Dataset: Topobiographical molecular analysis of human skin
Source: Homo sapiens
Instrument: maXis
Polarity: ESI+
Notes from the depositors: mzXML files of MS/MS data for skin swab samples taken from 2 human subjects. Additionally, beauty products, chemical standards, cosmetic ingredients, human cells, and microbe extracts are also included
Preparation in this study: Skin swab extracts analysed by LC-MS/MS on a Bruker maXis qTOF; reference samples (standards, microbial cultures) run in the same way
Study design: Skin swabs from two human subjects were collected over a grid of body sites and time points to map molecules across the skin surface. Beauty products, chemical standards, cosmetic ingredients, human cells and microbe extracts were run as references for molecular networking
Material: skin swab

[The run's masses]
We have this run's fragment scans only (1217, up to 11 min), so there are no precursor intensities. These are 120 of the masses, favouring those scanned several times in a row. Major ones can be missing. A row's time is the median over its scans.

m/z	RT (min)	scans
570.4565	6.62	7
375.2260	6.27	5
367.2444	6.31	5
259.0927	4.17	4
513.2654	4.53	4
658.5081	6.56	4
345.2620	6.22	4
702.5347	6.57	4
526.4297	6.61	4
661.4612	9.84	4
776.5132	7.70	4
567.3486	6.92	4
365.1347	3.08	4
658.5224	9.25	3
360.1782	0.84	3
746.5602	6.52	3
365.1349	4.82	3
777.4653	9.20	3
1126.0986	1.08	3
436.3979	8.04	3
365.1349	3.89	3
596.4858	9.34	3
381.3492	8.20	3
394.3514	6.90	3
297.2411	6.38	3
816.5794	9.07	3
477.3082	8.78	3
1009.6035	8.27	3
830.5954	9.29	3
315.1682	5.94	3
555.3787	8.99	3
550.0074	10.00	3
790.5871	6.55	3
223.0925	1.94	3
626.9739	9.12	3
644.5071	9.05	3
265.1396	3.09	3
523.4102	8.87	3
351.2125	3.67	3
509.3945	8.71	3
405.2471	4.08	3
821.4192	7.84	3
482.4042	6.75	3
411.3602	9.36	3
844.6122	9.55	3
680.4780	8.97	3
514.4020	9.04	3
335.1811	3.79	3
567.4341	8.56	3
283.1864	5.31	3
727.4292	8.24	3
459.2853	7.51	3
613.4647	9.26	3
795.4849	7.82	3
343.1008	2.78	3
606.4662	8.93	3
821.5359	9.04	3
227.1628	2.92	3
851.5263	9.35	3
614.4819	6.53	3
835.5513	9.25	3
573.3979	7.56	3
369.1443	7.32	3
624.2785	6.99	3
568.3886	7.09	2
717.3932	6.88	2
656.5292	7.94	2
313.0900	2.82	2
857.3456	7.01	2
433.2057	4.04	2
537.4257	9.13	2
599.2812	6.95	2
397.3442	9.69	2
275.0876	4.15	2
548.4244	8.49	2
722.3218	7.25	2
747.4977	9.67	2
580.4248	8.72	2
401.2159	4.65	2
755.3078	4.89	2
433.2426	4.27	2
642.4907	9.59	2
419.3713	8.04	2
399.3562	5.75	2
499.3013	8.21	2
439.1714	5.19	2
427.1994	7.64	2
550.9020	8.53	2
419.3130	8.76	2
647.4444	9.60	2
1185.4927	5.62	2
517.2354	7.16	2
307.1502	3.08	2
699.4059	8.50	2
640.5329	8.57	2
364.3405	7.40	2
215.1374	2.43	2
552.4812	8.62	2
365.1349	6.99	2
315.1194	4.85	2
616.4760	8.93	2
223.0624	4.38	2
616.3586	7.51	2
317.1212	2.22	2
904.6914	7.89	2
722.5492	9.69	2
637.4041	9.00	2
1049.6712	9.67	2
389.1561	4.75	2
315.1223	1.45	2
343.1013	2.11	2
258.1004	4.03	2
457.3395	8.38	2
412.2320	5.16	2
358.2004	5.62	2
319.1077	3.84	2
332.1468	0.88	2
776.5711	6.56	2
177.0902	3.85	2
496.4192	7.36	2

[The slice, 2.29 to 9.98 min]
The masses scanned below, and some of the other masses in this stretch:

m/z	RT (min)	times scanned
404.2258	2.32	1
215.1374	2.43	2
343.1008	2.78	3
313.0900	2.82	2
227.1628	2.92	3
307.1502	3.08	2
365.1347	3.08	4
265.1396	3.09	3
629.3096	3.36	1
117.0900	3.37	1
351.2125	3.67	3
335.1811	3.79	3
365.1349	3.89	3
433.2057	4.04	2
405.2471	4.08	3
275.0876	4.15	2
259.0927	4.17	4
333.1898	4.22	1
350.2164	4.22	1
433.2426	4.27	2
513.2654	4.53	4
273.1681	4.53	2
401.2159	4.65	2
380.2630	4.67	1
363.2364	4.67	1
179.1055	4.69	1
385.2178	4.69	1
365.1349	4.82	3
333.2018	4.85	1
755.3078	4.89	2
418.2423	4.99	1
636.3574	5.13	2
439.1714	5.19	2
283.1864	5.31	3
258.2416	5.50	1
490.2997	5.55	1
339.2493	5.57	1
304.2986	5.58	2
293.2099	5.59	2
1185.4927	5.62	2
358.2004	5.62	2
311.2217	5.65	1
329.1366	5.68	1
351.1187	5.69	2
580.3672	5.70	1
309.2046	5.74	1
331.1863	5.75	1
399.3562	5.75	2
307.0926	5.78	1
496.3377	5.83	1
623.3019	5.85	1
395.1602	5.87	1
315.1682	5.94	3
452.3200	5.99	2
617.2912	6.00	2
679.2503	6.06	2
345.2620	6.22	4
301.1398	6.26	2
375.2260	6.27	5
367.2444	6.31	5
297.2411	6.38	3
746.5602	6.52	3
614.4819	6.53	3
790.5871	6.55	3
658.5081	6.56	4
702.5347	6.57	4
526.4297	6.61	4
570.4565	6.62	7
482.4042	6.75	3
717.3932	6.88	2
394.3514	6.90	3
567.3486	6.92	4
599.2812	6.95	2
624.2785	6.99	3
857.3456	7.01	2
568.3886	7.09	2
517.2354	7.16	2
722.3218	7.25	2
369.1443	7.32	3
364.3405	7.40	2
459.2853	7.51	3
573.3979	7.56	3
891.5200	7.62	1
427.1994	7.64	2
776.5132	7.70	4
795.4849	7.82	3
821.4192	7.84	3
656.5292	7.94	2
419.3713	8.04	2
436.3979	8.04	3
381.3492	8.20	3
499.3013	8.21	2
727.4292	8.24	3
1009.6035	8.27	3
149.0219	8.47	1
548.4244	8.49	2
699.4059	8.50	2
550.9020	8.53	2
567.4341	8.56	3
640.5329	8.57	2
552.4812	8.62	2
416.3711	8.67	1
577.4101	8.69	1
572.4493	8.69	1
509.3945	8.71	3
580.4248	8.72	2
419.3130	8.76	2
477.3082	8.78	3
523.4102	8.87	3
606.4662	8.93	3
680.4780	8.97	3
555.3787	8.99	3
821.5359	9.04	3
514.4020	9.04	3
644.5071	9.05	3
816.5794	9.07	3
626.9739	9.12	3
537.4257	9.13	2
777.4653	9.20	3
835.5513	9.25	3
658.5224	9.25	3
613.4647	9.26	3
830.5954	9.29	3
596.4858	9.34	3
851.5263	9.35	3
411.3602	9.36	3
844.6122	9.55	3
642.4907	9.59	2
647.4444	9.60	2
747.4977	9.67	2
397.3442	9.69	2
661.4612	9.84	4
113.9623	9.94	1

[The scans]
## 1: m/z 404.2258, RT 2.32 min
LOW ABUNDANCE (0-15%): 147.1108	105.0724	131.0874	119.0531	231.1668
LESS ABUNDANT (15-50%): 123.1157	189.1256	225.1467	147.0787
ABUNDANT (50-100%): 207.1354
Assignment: Best ion formula, uncertain: C19H34NO8+.
Peaks:
- 123.1157 = C9H15+
- 147.0787 = C10H11O+
- 189.1256 = C13H17O+
- 207.1354 = C13H19O2+
- 225.1467 = C13H21O3+
Ranked candidates for C19H30O8 [M+NH4]+:
- Sonchuionoside C, CC(=O)C=CC1=C(C)C(O)C(OC2OC(CO)C(O)C(O)C2O)CC1(C)C, p=8%
- CC(=O)C=CC12OC1(C)CC(OC1OC(CO)C(O)C(O)C1O)CC2(C)C, p=6%
- Citroside A, CC(=O)C=C=C1C(C)(C)CC(O)CC1(C)OC1OC(CO)C(O)C(O)C1O, p=5%
- something else, p=81%

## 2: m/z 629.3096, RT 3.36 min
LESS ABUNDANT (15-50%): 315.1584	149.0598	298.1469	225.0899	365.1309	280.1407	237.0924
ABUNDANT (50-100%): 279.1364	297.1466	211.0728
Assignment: Composition C38H45O8+; not identified further.
Peaks:
- 149.0598 = C9H9O2+
- 211.0728 = C14H11O2+
- 225.0899 = C15H13O2+
- 237.0924 = C16H13O2+
- 279.1364 = C19H19O2+
- 297.1466 = C19H21O3+
- 315.1584 = C19H23O4+

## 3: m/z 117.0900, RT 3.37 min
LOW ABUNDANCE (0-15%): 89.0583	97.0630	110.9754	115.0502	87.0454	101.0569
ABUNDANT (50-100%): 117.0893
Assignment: C6H13O2+; most likely C6H12O2 as [M+H]+. No structure assigned.
Peaks:
- 87.0454 = C4H7O2+ (loss of C2H6)
- 89.0583 = C4H9O2+ (loss of C2H4)
- 117.0893 = C6H13O2+ precursor
Ranked candidates for C6H12O2 [M+H]+:
- 2-Methylvaleric Acid, CCCC(C)C(=O)O, p=15%
- Ethyl isobutyrate, CCOC(=O)C(C)C, p=9%
- Butyl acetate, CCCCOC(C)=O, p=8%
- Pentyl formate, CCCCCOC=O, p=6%
- 4-Methylvaleric acid, CC(C)CCC(=O)O, p=6%
- something else, p=56%

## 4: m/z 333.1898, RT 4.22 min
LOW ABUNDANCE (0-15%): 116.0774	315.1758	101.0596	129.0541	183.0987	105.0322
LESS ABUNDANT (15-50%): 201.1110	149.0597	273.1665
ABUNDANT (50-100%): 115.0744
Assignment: C16H29O7+; most likely C16H28O7 as [M+H]+. No structure assigned.
Peaks:
- 101.0596 = C5H9O2+
- 105.0322 = C7H5O+
- 115.0744 = C6H11O2+
- 129.0541 = C6H9O3+
- 149.0597 = C9H9O2+
- 183.0987 = C10H15O3+
- 201.1110 = C10H17O4+
- 273.1665 = C14H25O5+ (loss of C2H4O2)
- 315.1758 = C16H27O6+ (loss of H2O)

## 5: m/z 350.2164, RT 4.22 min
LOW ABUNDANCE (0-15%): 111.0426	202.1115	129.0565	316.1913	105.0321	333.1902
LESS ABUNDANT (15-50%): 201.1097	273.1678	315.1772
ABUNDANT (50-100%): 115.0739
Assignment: Elutes with scan 4, and together they fit one molecule, C16H28O7, as [M+H]+ there and [M+NH4]+ here. That would make the ion C16H32NO7+.
Peaks:
- 105.0321 = C7H5O+
- 111.0426 = C6H7O2+
- 115.0739 = C6H11O2+
- 201.1097 = C10H17O4+
- 273.1678 = C14H25O5+ (loss of C2H7NO2)
- 315.1772 = C16H27O6+ (loss of H2O + NH3)
- 333.1902 = C16H29O7+ (loss of NH3)

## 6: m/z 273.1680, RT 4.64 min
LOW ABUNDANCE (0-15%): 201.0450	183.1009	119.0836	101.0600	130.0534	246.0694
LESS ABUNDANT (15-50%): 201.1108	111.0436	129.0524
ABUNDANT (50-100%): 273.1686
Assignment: Best ion formula, uncertain: C14H25O5+.
Peaks:
- 101.0600 = C5H9O2+
- 111.0436 = C6H7O2+
- 119.0836 = C9H11+
- 129.0524 = C6H9O3+
- 183.1009 = C10H15O3+ (loss of C4H10O2)
- 201.1108 = C10H17O4+ (loss of C4H8O)
- 273.1686 = C14H25O5+ precursor

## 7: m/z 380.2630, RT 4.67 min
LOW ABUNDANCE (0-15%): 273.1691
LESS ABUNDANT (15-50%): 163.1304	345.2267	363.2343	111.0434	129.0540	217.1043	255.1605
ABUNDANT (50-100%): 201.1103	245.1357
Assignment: C18H38NO7+; most likely C18H34O7 as [M+NH4]+. No structure assigned.
Peaks:
- 111.0434 = C6H7O2+
- 129.0540 = C6H9O3+
- 163.1304 = C8H19O3+
- 201.1103 = C10H17O4+
- 345.2267 = C18H33O6+ (loss of H2O + NH3)
- 363.2343 = C18H35O7+ (loss of NH3)

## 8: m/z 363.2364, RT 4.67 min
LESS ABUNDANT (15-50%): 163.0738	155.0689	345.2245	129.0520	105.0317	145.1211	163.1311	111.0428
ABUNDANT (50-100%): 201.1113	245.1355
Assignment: Appears at about the same time as scan 7, and the two masses fit one molecule, C18H34O7, as [M+NH4]+ there and [M+H]+ here. That would make the ion C18H35O7+.
Peaks:
- 105.0317 = C7H5O+
- 111.0428 = C6H7O2+
- 145.1211 = C8H17O2+
- 155.0689 = C8H11O3+
- 163.0738 = C10H11O2+
- 163.1311 = C8H19O3+
- 201.1113 = C10H17O4+
- 245.1355 = C12H21O5+
- 345.2245 = C18H33O6+ (loss of H2O)

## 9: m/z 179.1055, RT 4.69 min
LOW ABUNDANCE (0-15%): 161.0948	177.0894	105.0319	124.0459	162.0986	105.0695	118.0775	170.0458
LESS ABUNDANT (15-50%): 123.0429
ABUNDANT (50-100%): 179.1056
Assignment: C11H14O2, seen as [M+H]+; assigned to 4-tert-Butylbenzoic acid, CC(C)(C)c1ccc(C(=O)O)cc1. Class: Benzene and substituted derivatives.
Peaks:
- 105.0319 = C7H5O+ benzoyl
- 105.0695 = C8H9+ (loss of C3H6O2)
- 123.0429 = C7H7O2+ (*c1ccc(C(=O)O)cc1)
- 161.0948 = C11H13O+ (loss of H2O)
- 179.1056 = C11H15O2+ precursor
Ranked candidates for C11H14O2 [M+H]+:
- 4-tert-Butylbenzoic acid, CC(C)(C)c1ccc(C(=O)O)cc1, p=91%
- something else, p=9%

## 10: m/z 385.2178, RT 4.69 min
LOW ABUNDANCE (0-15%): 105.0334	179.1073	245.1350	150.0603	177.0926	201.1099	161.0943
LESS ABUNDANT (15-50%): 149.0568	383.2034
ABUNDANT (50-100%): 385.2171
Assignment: Comes out with scan 7, and the two masses fit one molecule, C18H34O7, as [M+NH4]+ there and [M+Na]+ here. That would make the ion C18H34NaO7+.
Peaks:
- 105.0334 = C7H5O+
- 149.0568 = C7H10NaO2+
- 179.1073 = C11H15O2+
- 385.2171 = C18H34NaO7+ precursor

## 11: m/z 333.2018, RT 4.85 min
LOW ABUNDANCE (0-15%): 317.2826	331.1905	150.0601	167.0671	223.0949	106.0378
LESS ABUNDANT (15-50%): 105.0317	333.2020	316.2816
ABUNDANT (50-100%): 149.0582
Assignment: Composition C18H30NaO4+; not identified further. This ion alone may not settle the call.
Peaks:
- 167.0671 = C7H12NaO3+
- 333.2020 = C18H30NaO4+ precursor

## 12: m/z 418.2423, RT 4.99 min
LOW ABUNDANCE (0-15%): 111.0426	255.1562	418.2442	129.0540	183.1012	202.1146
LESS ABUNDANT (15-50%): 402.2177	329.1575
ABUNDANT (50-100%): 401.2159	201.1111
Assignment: Composition C20H36NO8+; not identified further. Class: Carboxylic acids and derivatives.
Peaks:
- 111.0426 = C6H7O2+
- 129.0540 = C6H9O3+
- 183.1012 = C10H15O3+
- 201.1111 = C10H17O4+
- 255.1562 = C14H23O4+
- 329.1575 = C16H25O7+ (loss of C4H11NO)
- 401.2159 = C20H33O8+ (loss of NH3)
- 418.2442 = C20H36NO8+ precursor

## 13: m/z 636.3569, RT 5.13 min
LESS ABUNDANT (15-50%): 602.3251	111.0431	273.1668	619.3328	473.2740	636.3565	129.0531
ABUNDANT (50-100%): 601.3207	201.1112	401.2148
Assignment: C30H54NO13+; most likely C30H50O13 as [M+NH4]+. No structure assigned.
Peaks:
- 111.0431 = C6H7O2+
- 129.0531 = C6H9O3+
- 201.1112 = C10H17O4+
- 273.1668 = C14H25O5+
- 401.2148 = C20H33O8+
- 473.2740 = C24H41O9+
- 601.3207 = C30H49O12+ (loss of H2O + NH3)
- 619.3328 = C30H51O13+ (loss of NH3)
- 636.3565 = C30H54NO13+ precursor
Ranked candidates for C30H50O13 [M+NH4]+:
- O=C(O)CCCCC(=O)OCCCCOC(=O)CCCCC(=O)OCCCCOC(=O)CCCCC(=O)OCCCCO (in silico), p=10%
- something else, p=90%

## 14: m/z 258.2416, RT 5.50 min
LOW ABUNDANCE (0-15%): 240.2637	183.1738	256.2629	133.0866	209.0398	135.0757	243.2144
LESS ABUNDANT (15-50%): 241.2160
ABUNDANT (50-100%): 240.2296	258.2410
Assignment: Composition C15H32NO2+; not identified further.
Peaks:
- 183.1738 = C12H23O+ (loss of C3H9NO)
- 240.2296 = C15H30NO+ (loss of H2O)
- 241.2160 = C15H29O2+ (loss of NH3)
- 258.2410 = C15H32NO2+ precursor

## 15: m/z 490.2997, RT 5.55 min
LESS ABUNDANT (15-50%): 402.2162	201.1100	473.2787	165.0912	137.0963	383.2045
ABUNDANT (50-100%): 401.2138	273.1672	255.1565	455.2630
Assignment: Best ion formula, uncertain: C24H44NO9+.
Peaks:
- 137.0963 = C9H13O+
- 165.0912 = C10H13O2+
- 201.1100 = C10H17O4+
- 255.1565 = C14H23O4+
- 273.1672 = C14H25O5+
- 401.2138 = C20H33O8+ (loss of C4H11NO)
- 455.2630 = C24H39O8+ (loss of H2O + NH3)

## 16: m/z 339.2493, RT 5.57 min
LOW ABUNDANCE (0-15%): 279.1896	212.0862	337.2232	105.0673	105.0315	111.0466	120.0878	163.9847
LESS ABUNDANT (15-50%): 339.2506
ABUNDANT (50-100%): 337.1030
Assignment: Best ion formula, uncertain: C18H36NaO4+. This scan alone may not settle the call. Much of the strong signal is not assigned to this ion.

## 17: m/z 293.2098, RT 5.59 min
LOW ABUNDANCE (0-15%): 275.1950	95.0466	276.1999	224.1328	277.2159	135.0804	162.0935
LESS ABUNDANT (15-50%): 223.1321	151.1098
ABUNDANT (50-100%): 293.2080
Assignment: Best ion formula, uncertain: C18H29O3+. This scan alone may not settle the call.

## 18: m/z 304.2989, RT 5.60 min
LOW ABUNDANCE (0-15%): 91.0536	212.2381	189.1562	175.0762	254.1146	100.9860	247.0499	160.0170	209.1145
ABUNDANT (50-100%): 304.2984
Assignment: Tentatively Benzododecinium, CCCCCCCCCCCC[N+](C)(C)Cc1ccccc1 or a related isomer (C21H38N, [M]+).

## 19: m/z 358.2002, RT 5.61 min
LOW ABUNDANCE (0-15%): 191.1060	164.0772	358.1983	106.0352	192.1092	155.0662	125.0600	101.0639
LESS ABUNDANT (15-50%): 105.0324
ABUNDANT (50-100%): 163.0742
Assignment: Best ion formula, uncertain: C21H28NO4+.
Peaks:
- 105.0324 = C7H5O+
- 125.0600 = C7H9O2+
- 163.0742 = C10H11O2+
- 191.1060 = C12H15O2+
- 358.1983 = C21H28NO4+ precursor

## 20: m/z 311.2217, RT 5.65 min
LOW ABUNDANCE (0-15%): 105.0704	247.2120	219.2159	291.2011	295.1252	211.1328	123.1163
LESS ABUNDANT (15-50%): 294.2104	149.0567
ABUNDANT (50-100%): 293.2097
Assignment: Best ion formula, uncertain: C18H31O4+.
Peaks:
- 105.0704 = C8H9+
- 123.1163 = C9H15+
- 211.1328 = C12H19O3+
- 293.2097 = C18H29O3+ (loss of H2O)
Ranked candidates for C18H30O4 [M+H]+:
- Plymuthipyranone B, CCCCCCCCCC1CC(=O)C(=C(O)CCC)C(=O)O1, p=7%
- Cephalosporolide H, CCCCCCCC1CCC2(CC3OC(=O)C(C)(C)C3O2)O1, p=5%
- 2-dodec-2-enylidene-4-methylpentanedioic acid, CCCCCCCCCC=CC=C(CC(C)C(=O)O)C(=O)O, p=3%
- something else, p=85%

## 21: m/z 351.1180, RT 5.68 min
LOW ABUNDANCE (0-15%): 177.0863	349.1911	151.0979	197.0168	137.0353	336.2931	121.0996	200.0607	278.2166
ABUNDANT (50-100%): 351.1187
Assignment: Best ion formula, uncertain: C19H20NaO5+. This ion alone may not settle the call.

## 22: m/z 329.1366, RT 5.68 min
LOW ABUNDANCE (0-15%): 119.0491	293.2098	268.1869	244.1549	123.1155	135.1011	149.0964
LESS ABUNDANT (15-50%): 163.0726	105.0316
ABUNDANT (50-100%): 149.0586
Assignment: Best ion formula, uncertain: C19H21O5+.
Peaks:
- 105.0316 = C7H5O+
- 119.0491 = C8H7O+
- 123.1155 = C9H15+
- 149.0586 = C9H9O2+
- 149.0964 = C10H13O+
- 163.0726 = C10H11O2+

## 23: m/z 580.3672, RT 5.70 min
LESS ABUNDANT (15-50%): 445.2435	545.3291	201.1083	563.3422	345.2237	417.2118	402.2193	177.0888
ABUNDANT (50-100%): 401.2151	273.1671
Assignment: C28H54NO11+; most likely C28H50O11 as [M+NH4]+. No structure assigned.

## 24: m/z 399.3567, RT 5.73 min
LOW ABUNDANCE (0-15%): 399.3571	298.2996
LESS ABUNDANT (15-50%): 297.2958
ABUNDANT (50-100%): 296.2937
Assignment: [M+H]+ of C23H46N2O3; probably pendecamaine, CCCCCCCCCCCCCCCC(=O)NCCC[N+](C)(C)CC(=O)[O-] or a near isomer. Class: Carboxylic acids and derivatives.
Peaks:
- 296.2937 = C19H38NO+
- 399.3571 = C23H47N2O3+ precursor

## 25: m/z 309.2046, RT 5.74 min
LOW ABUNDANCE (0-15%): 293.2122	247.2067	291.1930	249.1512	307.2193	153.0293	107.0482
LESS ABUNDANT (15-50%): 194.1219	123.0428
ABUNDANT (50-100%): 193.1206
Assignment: Best ion formula, uncertain: C18H29O4+. This scan alone may not settle the call.
Peaks:
- 107.0482 = C7H7O+
- 123.0428 = C7H7O2+
- 193.1206 = C12H17O2+
- 247.2067 = C17H27O+ (loss of CH2O3)
- 291.1930 = C18H27O3+ (loss of H2O)

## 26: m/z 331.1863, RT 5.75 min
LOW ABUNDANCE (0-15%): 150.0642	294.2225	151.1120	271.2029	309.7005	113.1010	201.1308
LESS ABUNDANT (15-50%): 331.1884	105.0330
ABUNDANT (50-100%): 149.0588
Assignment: Best ion formula, uncertain: C18H28NaO4+. This scan alone may not settle the call.
Peaks:
- 105.0330 = C7H5O+
- 149.0588 = C9H9O2+
- 151.1120 = C10H15O+
- 331.1884 = C18H28NaO4+ precursor
Ranked candidates for C18H28O4 [M+Na]+:
- 2-(2-heptoxyethoxy)ethyl benzoate, CCCCCCCOCCOCCOC(=O)c1ccccc1, p=24%
- something else, p=76%

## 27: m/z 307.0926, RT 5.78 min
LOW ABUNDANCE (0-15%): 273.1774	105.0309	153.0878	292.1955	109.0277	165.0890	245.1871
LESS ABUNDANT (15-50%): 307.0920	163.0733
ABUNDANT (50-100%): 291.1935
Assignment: Best ion formula, uncertain: C17H16NaO4+. Much of the strong signal is not assigned to this ion.

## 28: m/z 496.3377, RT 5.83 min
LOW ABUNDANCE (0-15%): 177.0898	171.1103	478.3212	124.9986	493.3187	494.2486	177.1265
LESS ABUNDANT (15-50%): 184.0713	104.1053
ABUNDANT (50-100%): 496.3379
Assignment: Best ion formula, uncertain: C24H51NO7P+. Class: Glycerophospholipids.
Peaks:
- 104.1053 = C5H14NO+
- 124.9986 = C2H6O4P+
- 177.0898 = C11H13O2+
- 177.1265 = C12H17O+
- 184.0713 = C5H15NO4P+
- 478.3212 = C24H49NO6P+ (loss of H2O)
- 496.3379 = C24H51NO7P+ precursor

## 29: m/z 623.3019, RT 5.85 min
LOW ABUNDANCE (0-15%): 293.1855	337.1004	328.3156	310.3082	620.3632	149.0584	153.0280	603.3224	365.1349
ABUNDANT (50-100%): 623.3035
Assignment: Best ion formula, uncertain: C30H48NaO12+. This ion alone may not settle the call.

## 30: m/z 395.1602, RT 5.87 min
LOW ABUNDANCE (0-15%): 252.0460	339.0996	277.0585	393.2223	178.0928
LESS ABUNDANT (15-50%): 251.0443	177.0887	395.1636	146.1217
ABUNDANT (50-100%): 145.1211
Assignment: C20H28O6P+; most likely C20H27O6P as [M+H]+. No structure assigned.
Peaks:
- 145.1211 = C8H17O2+
- 177.0887 = C11H13O2+
- 251.0443 = C12H12O4P+
- 277.0585 = C14H14O4P+
- 339.0996 = C16H20O6P+ (loss of C4H8)
- 395.1636 = C20H28O6P+ precursor
Ranked candidates for C20H27O6P [M+H]+:
- CCCCOCCOCCOP(=O)(Oc1ccccc1)Oc1ccccc1 (in silico), p=19%
- something else, p=81%

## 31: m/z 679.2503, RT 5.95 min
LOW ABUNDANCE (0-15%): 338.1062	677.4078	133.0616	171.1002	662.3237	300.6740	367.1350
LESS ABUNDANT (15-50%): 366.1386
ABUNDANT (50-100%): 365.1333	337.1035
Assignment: Best ion formula, uncertain: C35H35N8O5S+. This scan alone may not settle the call.
Peaks:
- 133.0616 = C4H9N2O3+
- 171.1002 = C9H15O3+
Ranked candidates for C35H34N8O5S [M+H]+:
- [C-]#[N+]C(=Cc1cc2c(s1)-c1ccc(N(C)CCOC(=O)NCc3ccc(COc4nc(N)nc5nc[nH]c45)cc3)cc1C2(C)C)C(=O)OC, p=21%
- COC(=O)C(C#N)=Cc1cc2c(s1)-c1ccc(N(C)CCOC(=O)NCc3ccc(COc4nc(N)nc5nc[nH]c45)cc3)cc1C2(C)C, p=11%
- something else, p=68%

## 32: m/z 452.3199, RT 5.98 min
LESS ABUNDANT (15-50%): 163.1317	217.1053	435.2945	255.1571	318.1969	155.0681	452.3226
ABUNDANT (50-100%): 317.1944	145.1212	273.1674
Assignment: Composition C22H46NO8+; not identified further.

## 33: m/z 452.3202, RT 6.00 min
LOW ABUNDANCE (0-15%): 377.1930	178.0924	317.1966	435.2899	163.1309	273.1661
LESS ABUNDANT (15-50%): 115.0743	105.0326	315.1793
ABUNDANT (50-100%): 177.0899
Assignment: Tentatively Bis[2-(2-butoxyethoxy)ethyl] hexandioate, CCCCOCCOCCOC(=O)CCCCC(=O)OCCOCCOCCCC (C22H42O8, [M+NH4]+). This scan alone may not settle the call.
Peaks:
- 105.0326 = C7H5O+
- 115.0743 = C6H11O2+
- 163.1309 = C8H19O3+
- 177.0899 = C11H13O2+
- 435.2899 = C22H43O8+ (loss of NH3)
Ranked candidates for C22H42O8 [M+NH4]+:
- Bis[2-(2-butoxyethoxy)ethyl] hexandioate, CCCCOCCOCCOC(=O)CCCCC(=O)OCCOCCOCCCC, p=69%
- bis[2-[2-(2-methylpropoxy)ethoxy]ethyl] hexanedioate, CC(C)COCCOCCOC(=O)CCCCC(=O)OCCOCCOCC(C)C, p=6%
- bis[2-(2-butoxyethoxy)ethyl] 2-propylpropanedioate, CCCCOCCOCCOC(=O)C(CCC)C(=O)OCCOCCOCCCC, p=3%
- something else, p=22%

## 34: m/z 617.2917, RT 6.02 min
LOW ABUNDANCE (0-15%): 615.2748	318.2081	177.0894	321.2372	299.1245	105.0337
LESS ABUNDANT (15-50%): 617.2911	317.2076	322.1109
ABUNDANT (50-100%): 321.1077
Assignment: Best ion formula, uncertain: C31H46NaO11+. This ion alone may not settle the call.
Peaks:
- 105.0337 = C7H5O+
- 617.2911 = C31H46NaO11+ precursor

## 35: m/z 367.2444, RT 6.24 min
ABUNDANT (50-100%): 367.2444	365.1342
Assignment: Composition C19H36NaO5+; not identified further. This ion alone may not settle the call.

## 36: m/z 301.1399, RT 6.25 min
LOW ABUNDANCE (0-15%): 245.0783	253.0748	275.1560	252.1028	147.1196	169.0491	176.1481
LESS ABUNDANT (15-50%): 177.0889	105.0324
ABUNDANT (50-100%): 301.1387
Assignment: Best ion formula, uncertain: C16H22NaO4+.

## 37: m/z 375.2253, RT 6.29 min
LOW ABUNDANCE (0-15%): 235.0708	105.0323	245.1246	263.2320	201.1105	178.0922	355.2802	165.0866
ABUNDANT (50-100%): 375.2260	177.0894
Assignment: Best ion formula, uncertain: C21H31N2O4+.
Peaks:
- 105.0323 = C7H5O+
- 165.0866 = C5H13N2O4+
- 177.0894 = C11H13O2+
- 201.1105 = C10H17O4+
- 235.0708 = C11H11N2O4+
- 245.1246 = C14H17N2O2+
- 375.2260 = C21H31N2O4+ precursor

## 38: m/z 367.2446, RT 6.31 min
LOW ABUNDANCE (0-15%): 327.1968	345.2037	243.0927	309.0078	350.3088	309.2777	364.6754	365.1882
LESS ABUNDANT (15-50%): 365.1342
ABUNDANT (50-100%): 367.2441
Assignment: Composition C19H36NaO5+; not identified further. This ion alone may not settle the call.

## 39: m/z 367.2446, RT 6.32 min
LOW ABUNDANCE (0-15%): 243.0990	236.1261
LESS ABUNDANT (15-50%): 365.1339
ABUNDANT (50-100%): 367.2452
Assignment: Composition C19H36NaO5+; not identified further. This ion alone may not settle the call.

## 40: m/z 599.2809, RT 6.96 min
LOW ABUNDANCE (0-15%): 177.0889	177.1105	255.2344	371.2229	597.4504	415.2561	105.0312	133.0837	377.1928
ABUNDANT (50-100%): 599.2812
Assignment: Best ion formula, uncertain: C34H39N4O6+. The call may need more than this one scan.
Peaks:
- 177.0889 = C11H13O2+
- 599.2812 = C34H39N4O6+ precursor
Ranked candidates for C34H38N4O6 [M+H]+:
- C=CC1=C(C)C(=Cc2[nH]c(Cc3[nH]c(C=C4NC(=O)C(C)=C4C=C)c(C)c3CCC(=O)O)c(CCC(=O)OC)c2C)NC1=O, p=5%
- C=CC1=C(C)C(=O)NC1=Cc1[nH]c(C(C)c2[nH]c(C=C3NC(=O)C(C)=C3C=C)c(C)c2CCC(=O)O)c(CCC(=O)O)c1C, p=4%
- C=CC1=C(C)C(=Cc2[nH]c(Cc3[nH]c(C=C4NC(=O)C(C)=C4C=C)c(C)c3CCC(=O)OC)c(CCC(=O)O)c2C)NC1=O, p=3%
- C=CC1=C(C)C(=Cc2[nH]c(Cc3[nH]c(C=C4NC(=O)C(C=C)=C4C)c(C)c3CCC(=O)OC)c(CCC(=O)O)c2C)NC1=O, p=3%
- something else, p=85%

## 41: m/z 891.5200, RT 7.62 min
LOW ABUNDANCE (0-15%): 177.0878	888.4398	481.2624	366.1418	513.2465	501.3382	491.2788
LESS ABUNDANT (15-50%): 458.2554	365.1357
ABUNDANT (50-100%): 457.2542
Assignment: C50H76NaO12+; most likely C25H38O6 as [2M+Na]+. No structure assigned. This ion alone may not settle the call.
Peaks:
- 177.0878 = C9H14NaO2+

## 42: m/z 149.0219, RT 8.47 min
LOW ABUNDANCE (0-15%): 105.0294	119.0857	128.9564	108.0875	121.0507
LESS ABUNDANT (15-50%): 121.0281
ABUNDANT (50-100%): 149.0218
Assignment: Best ion formula, uncertain: C8H5O3+. This scan alone may not settle the call.

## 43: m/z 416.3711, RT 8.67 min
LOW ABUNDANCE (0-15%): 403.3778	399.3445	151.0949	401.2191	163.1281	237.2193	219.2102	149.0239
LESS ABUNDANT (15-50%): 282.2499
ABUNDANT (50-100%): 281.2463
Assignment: C24H50NO4+; most likely C24H46O4 as [M+NH4]+. No structure assigned. Much of the strong signal is not assigned to this ion.

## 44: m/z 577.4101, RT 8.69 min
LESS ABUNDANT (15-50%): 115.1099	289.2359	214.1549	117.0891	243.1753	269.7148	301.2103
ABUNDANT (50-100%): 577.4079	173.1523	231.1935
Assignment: C32H58NaO7+; most likely C32H58O7 as [M+Na]+. No structure assigned. This ion alone may not settle the call.
Peaks:
- 115.1099 = C7H15O+
- 117.0891 = C6H13O2+
- 173.1523 = C10H21O2+
- 231.1935 = C13H27O3+
- 243.1753 = C17H23O+
- 289.2359 = C16H33O4+
- 301.2103 = C18H30NaO2+
- 577.4079 = C32H58NaO7+ precursor

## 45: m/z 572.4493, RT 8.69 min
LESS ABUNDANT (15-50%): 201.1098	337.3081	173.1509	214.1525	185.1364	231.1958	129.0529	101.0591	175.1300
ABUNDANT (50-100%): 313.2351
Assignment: C32H62NO7+; most likely C32H58O7 as [M+NH4]+. No structure assigned. This scan alone may not settle the call.
Peaks:
- 101.0591 = C5H9O2+
- 129.0529 = C6H9O3+
- 173.1509 = C10H21O2+
- 175.1300 = C9H19O3+
- 201.1098 = C10H17O4+
- 231.1958 = C13H27O3+
- 313.2351 = C18H33O4+
- 337.3081 = C22H41O2+

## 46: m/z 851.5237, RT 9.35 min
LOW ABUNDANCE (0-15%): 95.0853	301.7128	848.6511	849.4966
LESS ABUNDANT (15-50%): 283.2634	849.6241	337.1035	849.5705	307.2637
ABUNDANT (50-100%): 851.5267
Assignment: C45H80KO12+; most likely C45H80O12 as [M+K]+. No structure assigned. This ion alone may not settle the call.
Peaks:
- 95.0853 = C7H11+
- 283.2634 = C18H35O2+
- 307.2637 = C20H35O2+
- 851.5267 = C45H80KO12+ precursor

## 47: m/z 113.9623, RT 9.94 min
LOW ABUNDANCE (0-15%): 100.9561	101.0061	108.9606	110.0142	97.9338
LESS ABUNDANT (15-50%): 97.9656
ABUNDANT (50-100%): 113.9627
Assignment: Likely inorganic or metal-containing ion.

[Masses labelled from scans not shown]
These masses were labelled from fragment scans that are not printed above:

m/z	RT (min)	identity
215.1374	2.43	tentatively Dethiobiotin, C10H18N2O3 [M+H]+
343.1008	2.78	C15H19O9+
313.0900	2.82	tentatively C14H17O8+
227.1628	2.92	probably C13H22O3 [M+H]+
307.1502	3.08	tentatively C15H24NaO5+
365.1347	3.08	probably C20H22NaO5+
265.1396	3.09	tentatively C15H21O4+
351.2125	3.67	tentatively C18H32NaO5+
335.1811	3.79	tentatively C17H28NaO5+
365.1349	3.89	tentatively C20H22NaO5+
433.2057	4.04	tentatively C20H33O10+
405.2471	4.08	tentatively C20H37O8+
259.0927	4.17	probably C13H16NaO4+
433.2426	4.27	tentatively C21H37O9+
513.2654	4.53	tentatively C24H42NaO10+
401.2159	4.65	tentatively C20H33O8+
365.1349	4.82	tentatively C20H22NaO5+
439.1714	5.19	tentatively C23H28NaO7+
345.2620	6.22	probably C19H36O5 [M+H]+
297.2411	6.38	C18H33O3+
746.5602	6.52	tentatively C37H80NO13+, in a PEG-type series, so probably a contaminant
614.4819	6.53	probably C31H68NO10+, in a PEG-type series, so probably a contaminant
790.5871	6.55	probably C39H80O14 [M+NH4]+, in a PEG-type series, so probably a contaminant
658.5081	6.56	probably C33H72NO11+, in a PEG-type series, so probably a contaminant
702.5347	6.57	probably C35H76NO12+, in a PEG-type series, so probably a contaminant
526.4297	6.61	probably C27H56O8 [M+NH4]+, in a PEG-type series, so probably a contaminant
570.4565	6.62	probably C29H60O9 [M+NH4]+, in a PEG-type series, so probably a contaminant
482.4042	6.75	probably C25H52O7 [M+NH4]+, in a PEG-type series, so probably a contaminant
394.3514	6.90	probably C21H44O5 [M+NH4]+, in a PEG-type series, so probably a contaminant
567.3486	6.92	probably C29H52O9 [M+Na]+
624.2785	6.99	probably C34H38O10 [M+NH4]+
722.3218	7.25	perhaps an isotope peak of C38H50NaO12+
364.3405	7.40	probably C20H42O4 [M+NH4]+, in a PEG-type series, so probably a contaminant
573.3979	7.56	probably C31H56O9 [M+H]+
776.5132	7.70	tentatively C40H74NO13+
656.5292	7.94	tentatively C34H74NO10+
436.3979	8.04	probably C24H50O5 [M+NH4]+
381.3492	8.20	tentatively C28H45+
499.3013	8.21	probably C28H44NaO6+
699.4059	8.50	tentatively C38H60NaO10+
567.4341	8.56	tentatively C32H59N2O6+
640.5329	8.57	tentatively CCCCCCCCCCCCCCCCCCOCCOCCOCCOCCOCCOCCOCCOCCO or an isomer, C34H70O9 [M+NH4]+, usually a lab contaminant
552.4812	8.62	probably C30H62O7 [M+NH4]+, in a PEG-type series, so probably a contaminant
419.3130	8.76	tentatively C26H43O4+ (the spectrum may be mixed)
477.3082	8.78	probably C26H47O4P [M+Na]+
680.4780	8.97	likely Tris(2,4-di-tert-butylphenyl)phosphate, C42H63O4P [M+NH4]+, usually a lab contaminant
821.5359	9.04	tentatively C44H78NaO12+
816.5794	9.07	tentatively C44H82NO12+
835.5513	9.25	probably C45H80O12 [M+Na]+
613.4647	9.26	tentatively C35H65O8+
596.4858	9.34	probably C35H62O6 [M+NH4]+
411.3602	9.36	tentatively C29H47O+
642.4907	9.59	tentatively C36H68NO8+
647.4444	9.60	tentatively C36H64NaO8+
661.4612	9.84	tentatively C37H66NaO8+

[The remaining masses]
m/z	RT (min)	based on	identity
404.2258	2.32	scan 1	tentatively C19H34NO8+
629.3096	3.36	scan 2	C38H45O8+
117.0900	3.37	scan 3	probably C6H12O2 [M+H]+
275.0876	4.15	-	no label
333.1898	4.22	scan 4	probably C16H28O7 [M+H]+
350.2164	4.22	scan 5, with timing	probably [M+NH4]+ of the molecule that gives 333.1898 (C16H28O7)
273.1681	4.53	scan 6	tentatively C14H25O5+
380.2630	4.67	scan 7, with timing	probably [M+NH4]+ of the molecule that gives 363.2364 (C18H34O7)
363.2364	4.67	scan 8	probably C18H34O7 [M+H]+
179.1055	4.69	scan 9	4-tert-Butylbenzoic acid, C11H14O2 [M+H]+
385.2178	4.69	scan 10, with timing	probably [M+Na]+ of the molecule that gives 363.2364 (C18H34O7)
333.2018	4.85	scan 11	probably C18H30NaO4+
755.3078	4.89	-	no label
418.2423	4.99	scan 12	C20H36NO8+
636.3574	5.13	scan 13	probably C30H50O13 [M+NH4]+
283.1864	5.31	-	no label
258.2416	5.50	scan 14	C15H32NO2+
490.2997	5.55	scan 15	tentatively C24H44NO9+
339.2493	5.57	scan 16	tentatively C18H36NaO4+ (the spectrum may be mixed)
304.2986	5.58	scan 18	tentatively Benzododecinium or an isomer, C21H38N [M]+, usually a lab contaminant
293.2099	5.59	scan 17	tentatively C18H29O3+
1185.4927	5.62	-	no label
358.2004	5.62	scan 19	tentatively C21H28NO4+
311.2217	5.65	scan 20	tentatively C18H31O4+
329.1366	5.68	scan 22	tentatively C19H21O5+
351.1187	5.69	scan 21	tentatively C19H20NaO5+
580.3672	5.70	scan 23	probably C28H50O11 [M+NH4]+
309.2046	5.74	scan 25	tentatively C18H29O4+
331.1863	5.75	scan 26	tentatively C18H28NaO4+
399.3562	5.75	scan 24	likely pendecamaine or an isomer, C23H46N2O3 [M+H]+, usually a lab contaminant
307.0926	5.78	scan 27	tentatively C17H16NaO4+ (the spectrum may be mixed)
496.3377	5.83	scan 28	tentatively C24H51NO7P+
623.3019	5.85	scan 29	tentatively C30H48NaO12+
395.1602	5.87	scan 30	probably C20H27O6P [M+H]+
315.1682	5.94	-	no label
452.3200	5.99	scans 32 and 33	tentatively Bis[2-(2-butoxyethoxy)ethyl] hexandioate, C22H42O8 [M+NH4]+, usually a lab contaminant
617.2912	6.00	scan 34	tentatively C31H46NaO11+
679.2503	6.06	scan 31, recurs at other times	tentatively C35H35N8O5S+ (perhaps background, or a peak's tail)
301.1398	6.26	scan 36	tentatively C16H22NaO4+
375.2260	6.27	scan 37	tentatively C21H31N2O4+
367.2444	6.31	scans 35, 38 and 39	probably C19H36NaO5+
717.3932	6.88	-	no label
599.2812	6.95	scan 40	tentatively C34H39N4O6+
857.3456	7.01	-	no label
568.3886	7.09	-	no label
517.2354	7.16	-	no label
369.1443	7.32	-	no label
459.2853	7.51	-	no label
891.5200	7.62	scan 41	probably C25H38O6 [2M+Na]+
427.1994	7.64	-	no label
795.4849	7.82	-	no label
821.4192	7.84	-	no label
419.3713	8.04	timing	probably [M+H]+ of the molecule that gives 436.3979 (C24H50O5)
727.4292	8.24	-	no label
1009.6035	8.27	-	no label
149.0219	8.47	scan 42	tentatively C8H5O3+
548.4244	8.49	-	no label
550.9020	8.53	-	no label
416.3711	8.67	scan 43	probably C24H46O4 [M+NH4]+ (the spectrum may be mixed)
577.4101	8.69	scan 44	probably C32H58O7 [M+Na]+
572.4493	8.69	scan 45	probably C32H58O7 [M+NH4]+
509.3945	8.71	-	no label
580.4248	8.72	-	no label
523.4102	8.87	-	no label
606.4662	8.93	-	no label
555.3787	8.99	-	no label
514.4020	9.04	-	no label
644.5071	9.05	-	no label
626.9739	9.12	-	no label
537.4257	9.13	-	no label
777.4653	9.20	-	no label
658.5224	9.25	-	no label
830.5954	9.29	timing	probably [M+NH4]+ of the molecule that gives 851.5263 (C45H80O12)
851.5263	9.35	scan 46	probably C45H80O12 [M+K]+
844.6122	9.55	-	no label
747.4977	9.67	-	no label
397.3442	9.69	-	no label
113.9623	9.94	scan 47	probably an inorganic or metal-containing ion

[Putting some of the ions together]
- At 4.22 min, 2 masses probably come from one molecule, C16H28O7: 333.1898 [M+H]+ and 350.2164 [M+NH4]+.
- At 4.67 min, 3 masses probably come from one molecule, C18H34O7: 363.2364 [M+H]+, 385.2178 [M+Na]+ and 380.2630 [M+NH4]+.
- At 8.04 min, 2 masses probably come from one molecule, C24H50O5: 436.3979 [M+NH4]+ and 419.3713 [M+H]+.
- At 9.35 min, 2 masses probably come from one molecule, C45H80O12: 851.5263 [M+K]+ and 830.5954 [M+NH4]+.